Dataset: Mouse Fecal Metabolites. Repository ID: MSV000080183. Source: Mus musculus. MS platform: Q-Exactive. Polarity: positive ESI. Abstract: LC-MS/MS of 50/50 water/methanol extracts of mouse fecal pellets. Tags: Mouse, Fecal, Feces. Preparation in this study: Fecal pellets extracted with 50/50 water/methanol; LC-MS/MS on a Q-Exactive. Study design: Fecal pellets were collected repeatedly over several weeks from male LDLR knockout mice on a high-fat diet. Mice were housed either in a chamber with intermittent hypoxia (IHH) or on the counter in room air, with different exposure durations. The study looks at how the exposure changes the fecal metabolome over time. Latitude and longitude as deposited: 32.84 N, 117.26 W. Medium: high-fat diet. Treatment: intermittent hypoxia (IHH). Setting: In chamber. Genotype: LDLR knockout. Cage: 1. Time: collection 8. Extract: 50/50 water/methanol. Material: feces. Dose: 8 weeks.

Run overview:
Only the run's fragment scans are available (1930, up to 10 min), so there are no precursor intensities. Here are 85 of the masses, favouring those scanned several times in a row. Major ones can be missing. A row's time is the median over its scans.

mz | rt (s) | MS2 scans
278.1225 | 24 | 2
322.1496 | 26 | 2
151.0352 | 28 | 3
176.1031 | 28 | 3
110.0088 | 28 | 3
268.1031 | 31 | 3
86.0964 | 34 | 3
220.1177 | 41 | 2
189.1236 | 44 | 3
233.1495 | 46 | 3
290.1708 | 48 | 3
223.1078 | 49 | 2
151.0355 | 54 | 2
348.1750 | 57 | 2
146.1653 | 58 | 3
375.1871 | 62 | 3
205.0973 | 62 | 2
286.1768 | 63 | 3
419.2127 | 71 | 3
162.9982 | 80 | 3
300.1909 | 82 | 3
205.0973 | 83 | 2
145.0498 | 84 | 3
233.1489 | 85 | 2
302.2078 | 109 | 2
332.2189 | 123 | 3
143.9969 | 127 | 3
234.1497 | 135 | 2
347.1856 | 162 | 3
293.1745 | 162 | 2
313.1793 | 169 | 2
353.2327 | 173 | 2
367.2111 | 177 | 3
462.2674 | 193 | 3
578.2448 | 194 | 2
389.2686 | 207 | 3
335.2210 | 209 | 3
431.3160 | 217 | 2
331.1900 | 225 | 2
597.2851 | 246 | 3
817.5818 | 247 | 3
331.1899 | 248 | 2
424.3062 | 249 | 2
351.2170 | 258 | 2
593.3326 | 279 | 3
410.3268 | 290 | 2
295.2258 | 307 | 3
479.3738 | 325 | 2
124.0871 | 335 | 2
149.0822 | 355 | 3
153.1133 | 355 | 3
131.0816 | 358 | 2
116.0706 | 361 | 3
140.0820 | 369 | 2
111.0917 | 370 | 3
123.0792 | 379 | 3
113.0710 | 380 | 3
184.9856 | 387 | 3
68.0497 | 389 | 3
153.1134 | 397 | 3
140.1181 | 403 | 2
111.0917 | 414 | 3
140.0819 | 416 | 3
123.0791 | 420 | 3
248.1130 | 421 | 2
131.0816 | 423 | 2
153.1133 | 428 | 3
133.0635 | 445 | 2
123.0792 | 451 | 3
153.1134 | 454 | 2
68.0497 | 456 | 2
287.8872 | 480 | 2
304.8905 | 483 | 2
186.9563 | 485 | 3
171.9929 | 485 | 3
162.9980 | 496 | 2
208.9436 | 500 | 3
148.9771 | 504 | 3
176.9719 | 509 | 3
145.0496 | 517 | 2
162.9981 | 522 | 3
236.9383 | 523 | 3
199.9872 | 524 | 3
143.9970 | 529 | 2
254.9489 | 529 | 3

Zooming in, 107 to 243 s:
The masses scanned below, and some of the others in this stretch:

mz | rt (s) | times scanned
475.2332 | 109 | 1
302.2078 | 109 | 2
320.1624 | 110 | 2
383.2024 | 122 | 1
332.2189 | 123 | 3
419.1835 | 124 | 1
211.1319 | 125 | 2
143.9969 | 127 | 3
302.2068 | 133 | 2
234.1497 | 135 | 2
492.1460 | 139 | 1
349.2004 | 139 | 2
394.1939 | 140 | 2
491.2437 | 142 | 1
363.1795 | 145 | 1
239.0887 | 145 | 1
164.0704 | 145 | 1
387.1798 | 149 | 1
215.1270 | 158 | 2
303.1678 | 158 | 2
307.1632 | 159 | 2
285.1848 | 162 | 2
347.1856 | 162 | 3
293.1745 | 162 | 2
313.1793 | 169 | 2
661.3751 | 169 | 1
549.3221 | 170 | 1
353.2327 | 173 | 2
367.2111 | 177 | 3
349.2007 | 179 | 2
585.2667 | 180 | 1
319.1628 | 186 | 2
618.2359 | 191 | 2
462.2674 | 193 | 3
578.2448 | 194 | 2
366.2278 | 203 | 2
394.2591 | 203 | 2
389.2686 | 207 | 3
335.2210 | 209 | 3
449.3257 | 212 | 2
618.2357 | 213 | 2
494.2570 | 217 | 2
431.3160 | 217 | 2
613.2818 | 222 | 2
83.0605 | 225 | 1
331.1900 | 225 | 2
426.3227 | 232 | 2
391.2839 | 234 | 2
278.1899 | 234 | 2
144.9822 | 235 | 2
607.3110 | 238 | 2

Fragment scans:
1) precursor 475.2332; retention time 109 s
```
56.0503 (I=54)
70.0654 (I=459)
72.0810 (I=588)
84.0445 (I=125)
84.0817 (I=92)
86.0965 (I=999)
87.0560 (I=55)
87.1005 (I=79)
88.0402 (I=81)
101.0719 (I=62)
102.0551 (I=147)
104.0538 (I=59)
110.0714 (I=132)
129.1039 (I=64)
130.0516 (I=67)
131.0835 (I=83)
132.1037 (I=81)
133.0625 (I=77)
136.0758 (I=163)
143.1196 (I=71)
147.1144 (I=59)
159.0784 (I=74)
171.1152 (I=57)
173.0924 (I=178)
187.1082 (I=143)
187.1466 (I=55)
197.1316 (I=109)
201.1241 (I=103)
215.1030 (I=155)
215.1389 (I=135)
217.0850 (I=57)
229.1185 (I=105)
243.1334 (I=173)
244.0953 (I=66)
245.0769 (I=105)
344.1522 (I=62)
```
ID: Small ions: 102.0551 C4H8NO2+, 101.0719 C4H9N2O+, 88.0402 C3H6NO2+, 87.0560 C3H7N2O+, 86.0965 C5H12N+, 84.0817 C5H10N+, 84.0445 C4H6NO+, 72.0810 C4H10N+, 70.0654 C4H8N+, 56.0503 C3H6N+. Possible markers: 86.0965 (leucine or isoleucine immonium), 70.0654 (proline immonium).

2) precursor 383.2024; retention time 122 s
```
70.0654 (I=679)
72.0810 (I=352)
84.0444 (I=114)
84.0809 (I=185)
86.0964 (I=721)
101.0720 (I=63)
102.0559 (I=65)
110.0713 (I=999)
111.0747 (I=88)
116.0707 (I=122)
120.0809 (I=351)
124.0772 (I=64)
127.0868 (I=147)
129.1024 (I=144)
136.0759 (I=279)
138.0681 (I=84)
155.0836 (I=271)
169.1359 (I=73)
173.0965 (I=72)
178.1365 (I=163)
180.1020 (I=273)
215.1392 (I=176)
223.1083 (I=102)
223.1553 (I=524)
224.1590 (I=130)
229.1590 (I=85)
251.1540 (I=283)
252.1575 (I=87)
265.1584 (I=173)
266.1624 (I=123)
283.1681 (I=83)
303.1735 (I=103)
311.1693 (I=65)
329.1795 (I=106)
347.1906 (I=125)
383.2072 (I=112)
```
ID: Small ions: 120.0809 C8H10N+, 116.0707 C5H10NO2+, 102.0559 C4H8NO2+, 101.0720 C4H9N2O+, 86.0964 C5H12N+, 84.0809 C5H10N+, 84.0444 C4H6NO+, 72.0810 C4H10N+, 70.0654 C4H8N+. Possible markers: 120.0809 (phenylalanine immonium), 86.0964 (leucine or isoleucine immonium), 84.0809 (lysine or pipecolate immonium).

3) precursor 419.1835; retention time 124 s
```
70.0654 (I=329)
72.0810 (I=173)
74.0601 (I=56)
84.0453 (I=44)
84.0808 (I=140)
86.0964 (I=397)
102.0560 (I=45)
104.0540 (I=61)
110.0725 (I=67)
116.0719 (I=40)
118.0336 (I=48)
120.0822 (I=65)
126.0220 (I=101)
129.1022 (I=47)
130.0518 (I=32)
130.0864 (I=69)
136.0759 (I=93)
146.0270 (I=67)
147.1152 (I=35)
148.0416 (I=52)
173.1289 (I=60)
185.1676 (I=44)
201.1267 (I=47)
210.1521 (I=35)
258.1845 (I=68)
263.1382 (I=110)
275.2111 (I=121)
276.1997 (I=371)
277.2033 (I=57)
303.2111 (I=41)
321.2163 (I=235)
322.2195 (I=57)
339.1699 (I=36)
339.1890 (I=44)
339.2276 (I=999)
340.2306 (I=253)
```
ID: Tentative formulas, best first: C18H31N2O7S+, score 0.09. Losses from the precursor: SO3 to 339.2276. Small ions: 86.0964 C5H12N+, 84.0808 C5H10N+, 74.0601 C3H8NO+, 72.0810 C4H10N+, 70.0654 C4H8N+. Possible markers: 86.0964 (leucine or isoleucine immonium), 70.0654 (proline immonium).

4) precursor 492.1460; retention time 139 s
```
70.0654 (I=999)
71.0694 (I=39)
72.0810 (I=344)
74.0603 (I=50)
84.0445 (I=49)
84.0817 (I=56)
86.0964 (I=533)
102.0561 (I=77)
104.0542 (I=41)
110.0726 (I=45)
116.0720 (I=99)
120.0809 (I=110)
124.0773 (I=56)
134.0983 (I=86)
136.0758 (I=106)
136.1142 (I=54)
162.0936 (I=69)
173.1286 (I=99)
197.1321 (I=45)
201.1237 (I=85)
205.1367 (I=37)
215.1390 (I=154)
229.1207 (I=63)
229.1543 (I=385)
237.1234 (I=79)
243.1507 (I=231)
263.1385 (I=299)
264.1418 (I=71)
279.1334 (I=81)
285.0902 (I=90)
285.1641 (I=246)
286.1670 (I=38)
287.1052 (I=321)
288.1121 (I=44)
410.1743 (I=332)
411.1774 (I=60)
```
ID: Small ions: 120.0809 C8H10N+, 102.0561 C4H8NO2+, 86.0964 C5H12N+, 84.0817 C5H10N+, 74.0603 C3H8NO+, 72.0810 C4H10N+, 70.0654 C4H8N+. Possible markers: 86.0964 (leucine or isoleucine immonium), 70.0654 (proline immonium).

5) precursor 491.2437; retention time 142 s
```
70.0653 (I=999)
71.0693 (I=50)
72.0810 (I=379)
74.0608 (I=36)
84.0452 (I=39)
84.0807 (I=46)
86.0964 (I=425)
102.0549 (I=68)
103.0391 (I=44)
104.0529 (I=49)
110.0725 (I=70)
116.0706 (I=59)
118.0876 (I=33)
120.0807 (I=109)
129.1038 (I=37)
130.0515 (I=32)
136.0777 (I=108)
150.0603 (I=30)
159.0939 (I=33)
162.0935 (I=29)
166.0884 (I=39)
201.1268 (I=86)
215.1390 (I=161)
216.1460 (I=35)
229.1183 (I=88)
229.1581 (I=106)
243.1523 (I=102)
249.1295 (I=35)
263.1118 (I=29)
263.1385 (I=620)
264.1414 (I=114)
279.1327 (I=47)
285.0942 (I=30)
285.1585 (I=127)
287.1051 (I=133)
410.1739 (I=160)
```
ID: Small ions: 120.0807 C8H10N+, 116.0706 C5H10NO2+, 102.0549 C4H8NO2+, 86.0964 C5H12N+, 72.0810 C4H10N+, 70.0653 C4H8N+. Possible markers: 86.0964 (leucine or isoleucine immonium), 70.0653 (proline immonium).

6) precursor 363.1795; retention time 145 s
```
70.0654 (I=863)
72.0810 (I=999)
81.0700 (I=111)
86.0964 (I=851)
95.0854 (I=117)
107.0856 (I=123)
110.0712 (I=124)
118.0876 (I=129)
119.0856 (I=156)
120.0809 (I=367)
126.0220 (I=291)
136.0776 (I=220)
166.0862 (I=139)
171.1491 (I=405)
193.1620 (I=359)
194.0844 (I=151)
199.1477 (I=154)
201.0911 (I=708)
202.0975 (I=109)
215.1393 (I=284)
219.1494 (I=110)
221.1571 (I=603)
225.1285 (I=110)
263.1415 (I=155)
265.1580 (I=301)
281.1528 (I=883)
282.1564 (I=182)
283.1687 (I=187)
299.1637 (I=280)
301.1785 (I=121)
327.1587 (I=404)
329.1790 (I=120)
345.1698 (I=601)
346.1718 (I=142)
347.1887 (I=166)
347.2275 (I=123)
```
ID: Tentatively Thyrotropin releasing hormone, NC(=O)C1CCCN1C(=O)C(Cc1cnc[nH]1)NC(=O)C1CCC(=O)N1 or a related isomer (C16H22N6O4, [M+H]+). The call may need more than this one scan.
Possible structures for C16H22N6O4 [M+H]+ (probability): Thyrotropin releasing hormone, NC(=O)C1CCCN1C(=O)C(Cc1cnc[nH]1)NC(=O)C1CCC(=O)N1 41% | something else 59%
Assigned peaks: 70.0654 C4H8N+ | 72.0810 C4H10N+ | 81.0700 C6H9+ | 86.0964 C5H12N+ | 95.0854 C7H11+ | 107.0856 C8H11+ | 110.0712 C5H8N3+ | 119.0856 C9H11+ | 120.0809 C8H10N+ | 166.0862 C9H12NO2+ | 171.1491 C9H19N2O+ | 194.0844 C13H10N2+• | 215.1393 C10H19N2O3+ | 219.1494 C13H19N2O+ | 281.1528 C15H17N6+ | 283.1687 C15H19N6+ loss of CH4O4 | 299.1637 C15H19N6O+ loss of CH2O2 + H2O | 301.1785 C15H21N6O+ loss of CH2O3 | 327.1587 C16H19N6O2+ loss of 2 H2O

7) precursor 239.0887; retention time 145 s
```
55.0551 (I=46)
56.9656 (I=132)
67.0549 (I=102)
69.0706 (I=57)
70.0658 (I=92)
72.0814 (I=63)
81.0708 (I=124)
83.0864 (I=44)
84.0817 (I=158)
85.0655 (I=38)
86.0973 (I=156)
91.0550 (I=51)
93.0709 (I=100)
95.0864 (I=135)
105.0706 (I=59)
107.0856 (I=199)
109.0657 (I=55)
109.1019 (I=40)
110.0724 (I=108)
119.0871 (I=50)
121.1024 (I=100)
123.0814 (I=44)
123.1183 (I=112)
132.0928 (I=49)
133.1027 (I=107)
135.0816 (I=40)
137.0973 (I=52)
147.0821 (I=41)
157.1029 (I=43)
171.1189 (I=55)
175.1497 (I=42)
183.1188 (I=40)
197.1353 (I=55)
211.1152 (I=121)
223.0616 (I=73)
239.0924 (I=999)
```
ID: Small ions: 137.0973 C9H13O+, 123.0814 C8H11O+, 109.1019 C8H13+, 109.0657 C7H9O+, 107.0856 C8H11+, 95.0864 C7H11+, 93.0709 C7H9+, 85.0655 C5H9O+, 83.0864 C6H11+, 81.0708 C6H9+, 69.0706 C5H9+, 67.0549 C5H7+, 55.0551 C4H7+.

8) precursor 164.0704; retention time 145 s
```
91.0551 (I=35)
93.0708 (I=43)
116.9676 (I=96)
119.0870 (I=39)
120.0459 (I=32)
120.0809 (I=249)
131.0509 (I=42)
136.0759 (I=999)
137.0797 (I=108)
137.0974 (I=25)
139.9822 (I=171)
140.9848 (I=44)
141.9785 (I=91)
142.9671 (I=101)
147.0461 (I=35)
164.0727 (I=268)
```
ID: Tentatively Tyrosine, NC(Cc1ccc(O)cc1)C(=O)O or a related isomer (C9H11NO3, [M+H-H2O]+).
Possible structures for C9H11NO3 [M+H-H2O]+ (probability): Tyrosine, NC(Cc1ccc(O)cc1)C(=O)O 7% | 3-Hydroxyphenylalanine, NC(Cc1cccc(O)c1)C(=O)O 3% | something else 90%
Assigned peaks: 93.0708 C7H9+ loss of C2HNO2 | 120.0809 C8H10N+ loss of CO2 | 136.0759 C8H10NO+ loss of CO

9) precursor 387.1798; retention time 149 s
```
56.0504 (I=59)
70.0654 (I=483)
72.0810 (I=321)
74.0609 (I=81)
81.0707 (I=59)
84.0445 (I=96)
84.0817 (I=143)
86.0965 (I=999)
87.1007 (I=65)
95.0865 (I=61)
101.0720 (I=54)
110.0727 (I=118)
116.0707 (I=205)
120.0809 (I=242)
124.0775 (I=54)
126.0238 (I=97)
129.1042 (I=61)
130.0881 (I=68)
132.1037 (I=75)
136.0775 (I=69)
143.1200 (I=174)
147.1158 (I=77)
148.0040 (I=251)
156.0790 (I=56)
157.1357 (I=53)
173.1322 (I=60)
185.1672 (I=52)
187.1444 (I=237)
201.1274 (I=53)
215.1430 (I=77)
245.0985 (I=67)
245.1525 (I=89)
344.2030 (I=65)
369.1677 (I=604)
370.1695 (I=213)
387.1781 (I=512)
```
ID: Small ions: 173.1322 C13H17+, 120.0809 C8H10N+, 116.0707 C5H10NO2+, 101.0720 C4H9N2O+, 95.0865 C7H11+, 86.0965 C5H12N+, 84.0817 C5H10N+, 84.0445 C4H6NO+, 81.0707 C6H9+, 74.0609 C3H8NO+, 72.0810 C4H10N+, 70.0654 C4H8N+, 56.0504 C3H6N+. Possible markers: 120.0809 (phenylalanine immonium), 86.0965 (leucine or isoleucine immonium), 70.0654 (proline immonium).

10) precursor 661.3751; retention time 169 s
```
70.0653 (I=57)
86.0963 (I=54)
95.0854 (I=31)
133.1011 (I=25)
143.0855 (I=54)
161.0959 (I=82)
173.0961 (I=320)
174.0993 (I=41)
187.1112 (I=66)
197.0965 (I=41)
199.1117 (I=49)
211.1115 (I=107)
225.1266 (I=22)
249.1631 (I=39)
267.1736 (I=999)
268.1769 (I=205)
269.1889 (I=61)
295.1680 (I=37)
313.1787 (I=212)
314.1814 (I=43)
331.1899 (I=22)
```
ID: Small ions: 143.0855 C11H11+, 86.0963 C5H12N+, 70.0653 C4H8N+.

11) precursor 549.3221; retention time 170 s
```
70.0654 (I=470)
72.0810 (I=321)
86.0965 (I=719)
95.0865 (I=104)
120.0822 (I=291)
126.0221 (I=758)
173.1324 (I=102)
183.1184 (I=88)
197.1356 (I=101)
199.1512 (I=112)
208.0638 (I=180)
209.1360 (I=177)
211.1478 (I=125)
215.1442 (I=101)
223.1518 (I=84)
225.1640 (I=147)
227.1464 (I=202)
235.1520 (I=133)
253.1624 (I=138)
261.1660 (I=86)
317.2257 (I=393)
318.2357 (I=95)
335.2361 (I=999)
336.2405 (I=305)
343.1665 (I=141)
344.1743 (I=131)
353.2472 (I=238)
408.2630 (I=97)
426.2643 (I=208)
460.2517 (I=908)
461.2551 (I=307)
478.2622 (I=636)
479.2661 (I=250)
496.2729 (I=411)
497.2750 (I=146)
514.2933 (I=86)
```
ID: Best ion formula, uncertain: C26H49N2O8S+. This ion alone may not settle the call.
Assigned peaks: 70.0654 C4H8N+ | 72.0810 C4H10N+ | 86.0965 C5H12N+ | 95.0865 C7H11+ | 126.0221 C2H8NO3S+ | 173.1324 C13H17+ | 197.1356 C12H21S+ | 199.1512 C12H23S+ | 208.0638 C7H14NO4S+ | 209.1360 C13H21S+ | 211.1478 C16H19+ | 215.1442 C15H19O+ | 223.1518 C14H23S+ | 225.1640 C17H21+ | 227.1464 C13H23OS+ | 235.1520 C15H23S+ | 253.1624 C15H25OS+ | 261.1660 C17H25S+ | 317.2257 C16H33N2O2S+ | 344.1743 C13H30NO7S+ | 460.2517 C26H38NO4S+ | 478.2622 C26H40NO5S+ | 496.2729 C26H42NO6S+ loss of 2 H2O + NH3

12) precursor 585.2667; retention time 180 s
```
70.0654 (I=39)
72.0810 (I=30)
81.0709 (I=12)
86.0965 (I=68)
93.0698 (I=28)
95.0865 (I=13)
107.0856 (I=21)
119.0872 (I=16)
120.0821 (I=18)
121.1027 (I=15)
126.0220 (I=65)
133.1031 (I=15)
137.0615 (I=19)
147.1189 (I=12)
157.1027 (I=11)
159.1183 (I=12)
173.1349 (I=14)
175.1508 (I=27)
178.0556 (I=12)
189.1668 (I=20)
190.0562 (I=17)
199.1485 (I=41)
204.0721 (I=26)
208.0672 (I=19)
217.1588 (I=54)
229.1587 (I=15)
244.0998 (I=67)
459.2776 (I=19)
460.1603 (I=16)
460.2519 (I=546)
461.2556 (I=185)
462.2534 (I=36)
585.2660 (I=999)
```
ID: Small ions: 93.0698 C7H9+, 86.0965 C5H12N+, 72.0810 C4H10N+, 70.0654 C4H8N+.

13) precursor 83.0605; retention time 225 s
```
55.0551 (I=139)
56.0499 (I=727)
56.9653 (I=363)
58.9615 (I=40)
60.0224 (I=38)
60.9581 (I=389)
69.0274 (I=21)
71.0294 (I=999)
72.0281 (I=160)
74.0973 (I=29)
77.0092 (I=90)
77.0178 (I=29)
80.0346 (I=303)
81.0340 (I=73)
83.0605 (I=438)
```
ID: Composition C4H7N2+; not identified further. This scan alone may not settle the call. Some main peaks are unassigned, so the spectrum may be mixed.

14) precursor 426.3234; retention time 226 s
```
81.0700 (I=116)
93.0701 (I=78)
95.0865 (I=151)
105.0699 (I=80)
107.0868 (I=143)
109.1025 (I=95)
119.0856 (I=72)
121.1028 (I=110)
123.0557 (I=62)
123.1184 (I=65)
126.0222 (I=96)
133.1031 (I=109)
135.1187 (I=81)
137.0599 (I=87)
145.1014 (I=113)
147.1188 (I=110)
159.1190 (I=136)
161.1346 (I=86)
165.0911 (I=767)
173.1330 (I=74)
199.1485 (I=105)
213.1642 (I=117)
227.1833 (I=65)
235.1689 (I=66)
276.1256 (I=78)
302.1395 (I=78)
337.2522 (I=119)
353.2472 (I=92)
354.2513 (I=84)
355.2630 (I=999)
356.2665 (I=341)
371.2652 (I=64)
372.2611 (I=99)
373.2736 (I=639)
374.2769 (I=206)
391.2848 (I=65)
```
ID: [M+NH4]+ of C24H40O5; best candidate, uncertain: Muricholic acid, CC(CCC(=O)O)C1CCC2C3C(O)C(O)C4CC(O)CCC4(C)C3CCC12C. This scan alone may not settle the call.
Possible structures for C24H40O5 [M+NH4]+ (probability): Muricholic acid, CC(CCC(=O)O)C1CCC2C3C(O)C(O)C4CC(O)CCC4(C)C3CCC12C 68% | CC(CCC(=O)O)C1CCC2C3C(O)CC4CC(O)CCC4(C)C3C(O)CC12C 4% | something else 28%
Assigned peaks: 81.0700 C6H9+ | 93.0701 C7H9+ | 95.0865 C7H11+ | 105.0699 C8H9+ | 119.0856 C9H11+ | 137.0599 C8H9O2+ | 145.1014 C11H13+ | 165.0911 C10H13O2+ | 173.1330 C13H17+ | 199.1485 C15H19+ | 213.1642 C16H21+ | 235.1689 C15H23O2+ | 337.2522 C24H33O+ | 355.2630 C24H35O2+ | 373.2736 C24H37O3+ loss of 2 H2O + NH3 | 391.2848 C24H39O4+ loss of H2O + NH3

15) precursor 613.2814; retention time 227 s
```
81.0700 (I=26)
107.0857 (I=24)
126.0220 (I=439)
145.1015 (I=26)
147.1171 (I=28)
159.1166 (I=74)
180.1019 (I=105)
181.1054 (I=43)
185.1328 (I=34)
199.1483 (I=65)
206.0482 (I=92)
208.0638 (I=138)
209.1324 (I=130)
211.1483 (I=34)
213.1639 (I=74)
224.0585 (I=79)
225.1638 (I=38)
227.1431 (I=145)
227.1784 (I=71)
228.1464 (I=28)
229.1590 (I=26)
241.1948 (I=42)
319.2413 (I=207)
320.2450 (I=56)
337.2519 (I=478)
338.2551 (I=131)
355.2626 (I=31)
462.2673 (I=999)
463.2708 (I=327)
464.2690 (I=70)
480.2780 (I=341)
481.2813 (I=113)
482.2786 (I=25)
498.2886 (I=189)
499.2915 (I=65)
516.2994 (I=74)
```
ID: Tentatively 3-Sulfocholyltaurine, CC(CCC(=O)NCCS(=O)(=O)O)C1CCC2C3C(O)CC4CC(OS(=O)(=O)O)CCC4(C)C3CC(O)C12C or a related isomer (C26H45NO10S2, [M+NH4]+). Class: Steroids and steroid derivatives.
Possible structures for C26H45NO10S2 [M+NH4]+ (probability): 3-Sulfocholyltaurine, CC(CCC(=O)NCCS(=O)(=O)O)C1CCC2C3C(O)CC4CC(OS(=O)(=O)O)CCC4(C)C3CC(O)C12C 28% | CC(CCC(=O)NCCS(=O)(=O)O)C1CCC2C3C(OS(=O)(=O)O)CC4CC(O)CCC4(C)C3CC(O)C12C 14% | CC(CCC(=O)NCCS(=O)(=O)O)C1CCC2C3C(O)CC4CC(O)CCC4(C)C3CC(OS(=O)(=O)O)C12C (in silico) 3% | something else 55%
Assigned peaks: 126.0220 C2H8NO3S+ | 159.1166 C12H15+ | 180.1019 C10H14NO2+ | 199.1483 C15H19+ | 206.0482 C7H12NO4S+ | 208.0638 C7H14NO4S+ | 213.1639 C16H21+ | 224.0585 C7H14NO5S+ | 227.1431 C16H19O+ | 227.1784 C17H23+ | 241.1948 C18H25+ | 462.2673 C22H40NO9+ | 498.2886 C23H48NO6S2+ | 516.2994 C26H46NO7S+ loss of H3NO3S

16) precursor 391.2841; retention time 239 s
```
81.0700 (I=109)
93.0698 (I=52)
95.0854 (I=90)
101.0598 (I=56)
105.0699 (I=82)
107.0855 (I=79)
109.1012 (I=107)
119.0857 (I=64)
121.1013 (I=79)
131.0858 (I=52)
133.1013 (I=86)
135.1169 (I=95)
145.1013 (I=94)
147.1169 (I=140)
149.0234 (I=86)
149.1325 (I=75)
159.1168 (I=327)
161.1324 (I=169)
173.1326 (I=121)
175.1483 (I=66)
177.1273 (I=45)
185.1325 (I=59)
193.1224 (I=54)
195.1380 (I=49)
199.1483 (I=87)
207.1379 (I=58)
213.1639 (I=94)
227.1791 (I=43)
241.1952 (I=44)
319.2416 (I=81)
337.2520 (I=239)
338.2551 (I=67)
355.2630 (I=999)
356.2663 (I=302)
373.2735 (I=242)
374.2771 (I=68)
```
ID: Likely cholic acid, CC(CCC(=O)O)C1CCC2C3C(O)CC4CC(O)CCC4(C)C3CC(O)C12C or a close isomer (C24H40O5, [M+H-H2O]+).
Possible structures (probability): cholic acid, CC(CCC(=O)O)C1CCC2C3C(O)CC4CC(O)CCC4(C)C3CC(O)C12C as [M+H-H2O]+ 35% | CC(CCC(=O)O)C1CCC2C3CCC4CC(O)CCC4(C)C34OC4CC12C as [M+H]+ 4% | 3beta-Hydroxy-11-oxo-5beta-cholan-24-oic Acid, CC(CCC(=O)O)C1CCC2C3CCC4CC(O)CCC4(C)C3C(=O)CC12C as [M+H]+ 4% | CC(CCC(=O)O)C1CCC2C3C(O)CC4CC(O)CCC4(C)C3C(O)CC12C as [M+H-H2O]+ 4% | 3alpha,12alpha,15alpha-Trihydroxy-5beta-cholan-24-oic Acid, CC(CCC(=O)O)C1CC(O)C2C3CCC4CC(O)CCC4(C)C3CC(O)C12C as [M+H-H2O]+ 4% | something else 49%
Assigned peaks: 81.0700 C6H9+ | 93.0698 C7H9+ | 95.0854 C7H11+ | 101.0598 C5H9O2+ | 105.0699 C8H9+ | 107.0855 C8H11+ | 109.1012 C8H13+ | 119.0857 C9H11+ | 121.1013 C9H13+ | 131.0858 C10H11+ | 133.1013 C10H13+ | 135.1169 C10H15+ | 145.1013 C11H13+ | 147.1169 C11H15+ | 149.0234 C8H5O3+ | 149.1325 C11H17+ | 159.1168 C12H15+ | 161.1324 C12H17+ | 173.1326 C13H17+ | 175.1483 C13H19+ | 177.1273 C12H17O+ | 185.1325 C14H17+ | 193.1224 C12H17O2+ | 195.1380 C12H19O2+ | 199.1483 C15H19+ | 207.1379 C13H19O2+ | 213.1639 C16H21+ | 227.1791 C17H23+ | 241.1952 C18H25+ | 319.2416 C24H31+ | 337.2520 C24H33O+ loss of 3 H2O | 355.2630 C24H35O2+ loss of 2 H2O | 373.2735 C24H37O3+ loss of H2O

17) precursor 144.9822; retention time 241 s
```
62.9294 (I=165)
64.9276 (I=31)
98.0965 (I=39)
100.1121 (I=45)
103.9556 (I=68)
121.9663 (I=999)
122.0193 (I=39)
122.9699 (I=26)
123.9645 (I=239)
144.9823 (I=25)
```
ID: Reads as inorganic or metal-containing ion.

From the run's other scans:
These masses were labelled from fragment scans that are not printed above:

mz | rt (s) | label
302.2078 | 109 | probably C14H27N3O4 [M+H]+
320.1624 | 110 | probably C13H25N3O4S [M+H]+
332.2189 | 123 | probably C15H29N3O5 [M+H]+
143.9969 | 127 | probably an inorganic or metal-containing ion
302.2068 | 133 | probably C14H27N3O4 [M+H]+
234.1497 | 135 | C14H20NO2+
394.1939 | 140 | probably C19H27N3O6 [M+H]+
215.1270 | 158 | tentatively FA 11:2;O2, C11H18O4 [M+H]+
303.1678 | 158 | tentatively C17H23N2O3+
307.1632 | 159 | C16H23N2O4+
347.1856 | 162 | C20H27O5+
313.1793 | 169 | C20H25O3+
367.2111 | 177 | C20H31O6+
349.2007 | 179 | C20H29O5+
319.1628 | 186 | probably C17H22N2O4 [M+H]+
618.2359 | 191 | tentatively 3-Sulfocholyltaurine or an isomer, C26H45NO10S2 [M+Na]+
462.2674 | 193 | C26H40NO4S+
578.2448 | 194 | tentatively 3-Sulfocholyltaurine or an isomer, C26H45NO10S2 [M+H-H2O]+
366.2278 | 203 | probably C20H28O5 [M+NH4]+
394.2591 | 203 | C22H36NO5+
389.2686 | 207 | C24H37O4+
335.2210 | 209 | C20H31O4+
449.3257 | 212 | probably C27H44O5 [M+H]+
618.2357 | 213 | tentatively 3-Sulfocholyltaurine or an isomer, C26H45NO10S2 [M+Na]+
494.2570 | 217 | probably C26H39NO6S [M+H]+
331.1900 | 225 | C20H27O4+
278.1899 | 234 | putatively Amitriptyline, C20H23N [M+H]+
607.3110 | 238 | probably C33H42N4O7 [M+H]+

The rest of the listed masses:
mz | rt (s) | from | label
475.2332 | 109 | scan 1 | not assigned
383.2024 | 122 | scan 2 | not assigned
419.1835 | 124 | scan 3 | not assigned
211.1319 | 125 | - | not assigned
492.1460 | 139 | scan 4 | not assigned
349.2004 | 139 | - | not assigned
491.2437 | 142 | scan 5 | not assigned
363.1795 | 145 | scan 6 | tentatively Thyrotropin releasing hormone or an isomer, C16H22N6O4 [M+H]+
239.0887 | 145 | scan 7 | not assigned
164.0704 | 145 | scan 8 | tentatively Tyrosine or an isomer, C9H11NO3 [M+H-H2O]+
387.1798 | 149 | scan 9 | not assigned
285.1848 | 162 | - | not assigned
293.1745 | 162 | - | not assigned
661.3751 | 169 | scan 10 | not assigned
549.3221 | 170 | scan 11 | tentatively C26H49N2O8S+
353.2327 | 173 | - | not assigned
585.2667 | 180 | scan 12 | not assigned
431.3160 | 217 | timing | probably [M+H-H2O]+ of the molecule that gives 449.3257 (C27H44O5)
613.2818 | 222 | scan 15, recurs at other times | tentatively 3-Sulfocholyltaurine or an isomer, C26H45NO10S2 [M+NH4]+ (perhaps background, or a peak's tail)
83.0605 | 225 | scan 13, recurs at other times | probably C4H7N2+ (the spectrum may be mixed) (perhaps background, or a peak's tail)
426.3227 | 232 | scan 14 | tentatively Muricholic acid, C24H40O5 [M+NH4]+
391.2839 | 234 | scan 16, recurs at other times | likely cholic acid or an isomer, C24H40O5 [M+H-H2O]+ (perhaps background, or a peak's tail)
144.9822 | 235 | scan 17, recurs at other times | probably an inorganic or metal-containing ion (perhaps background, or a peak's tail)

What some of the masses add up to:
- At 212 s, 2 masses probably come from one molecule, C27H44O5: 449.3257 [M+H]+ and 431.3160 [M+H-H2O]+.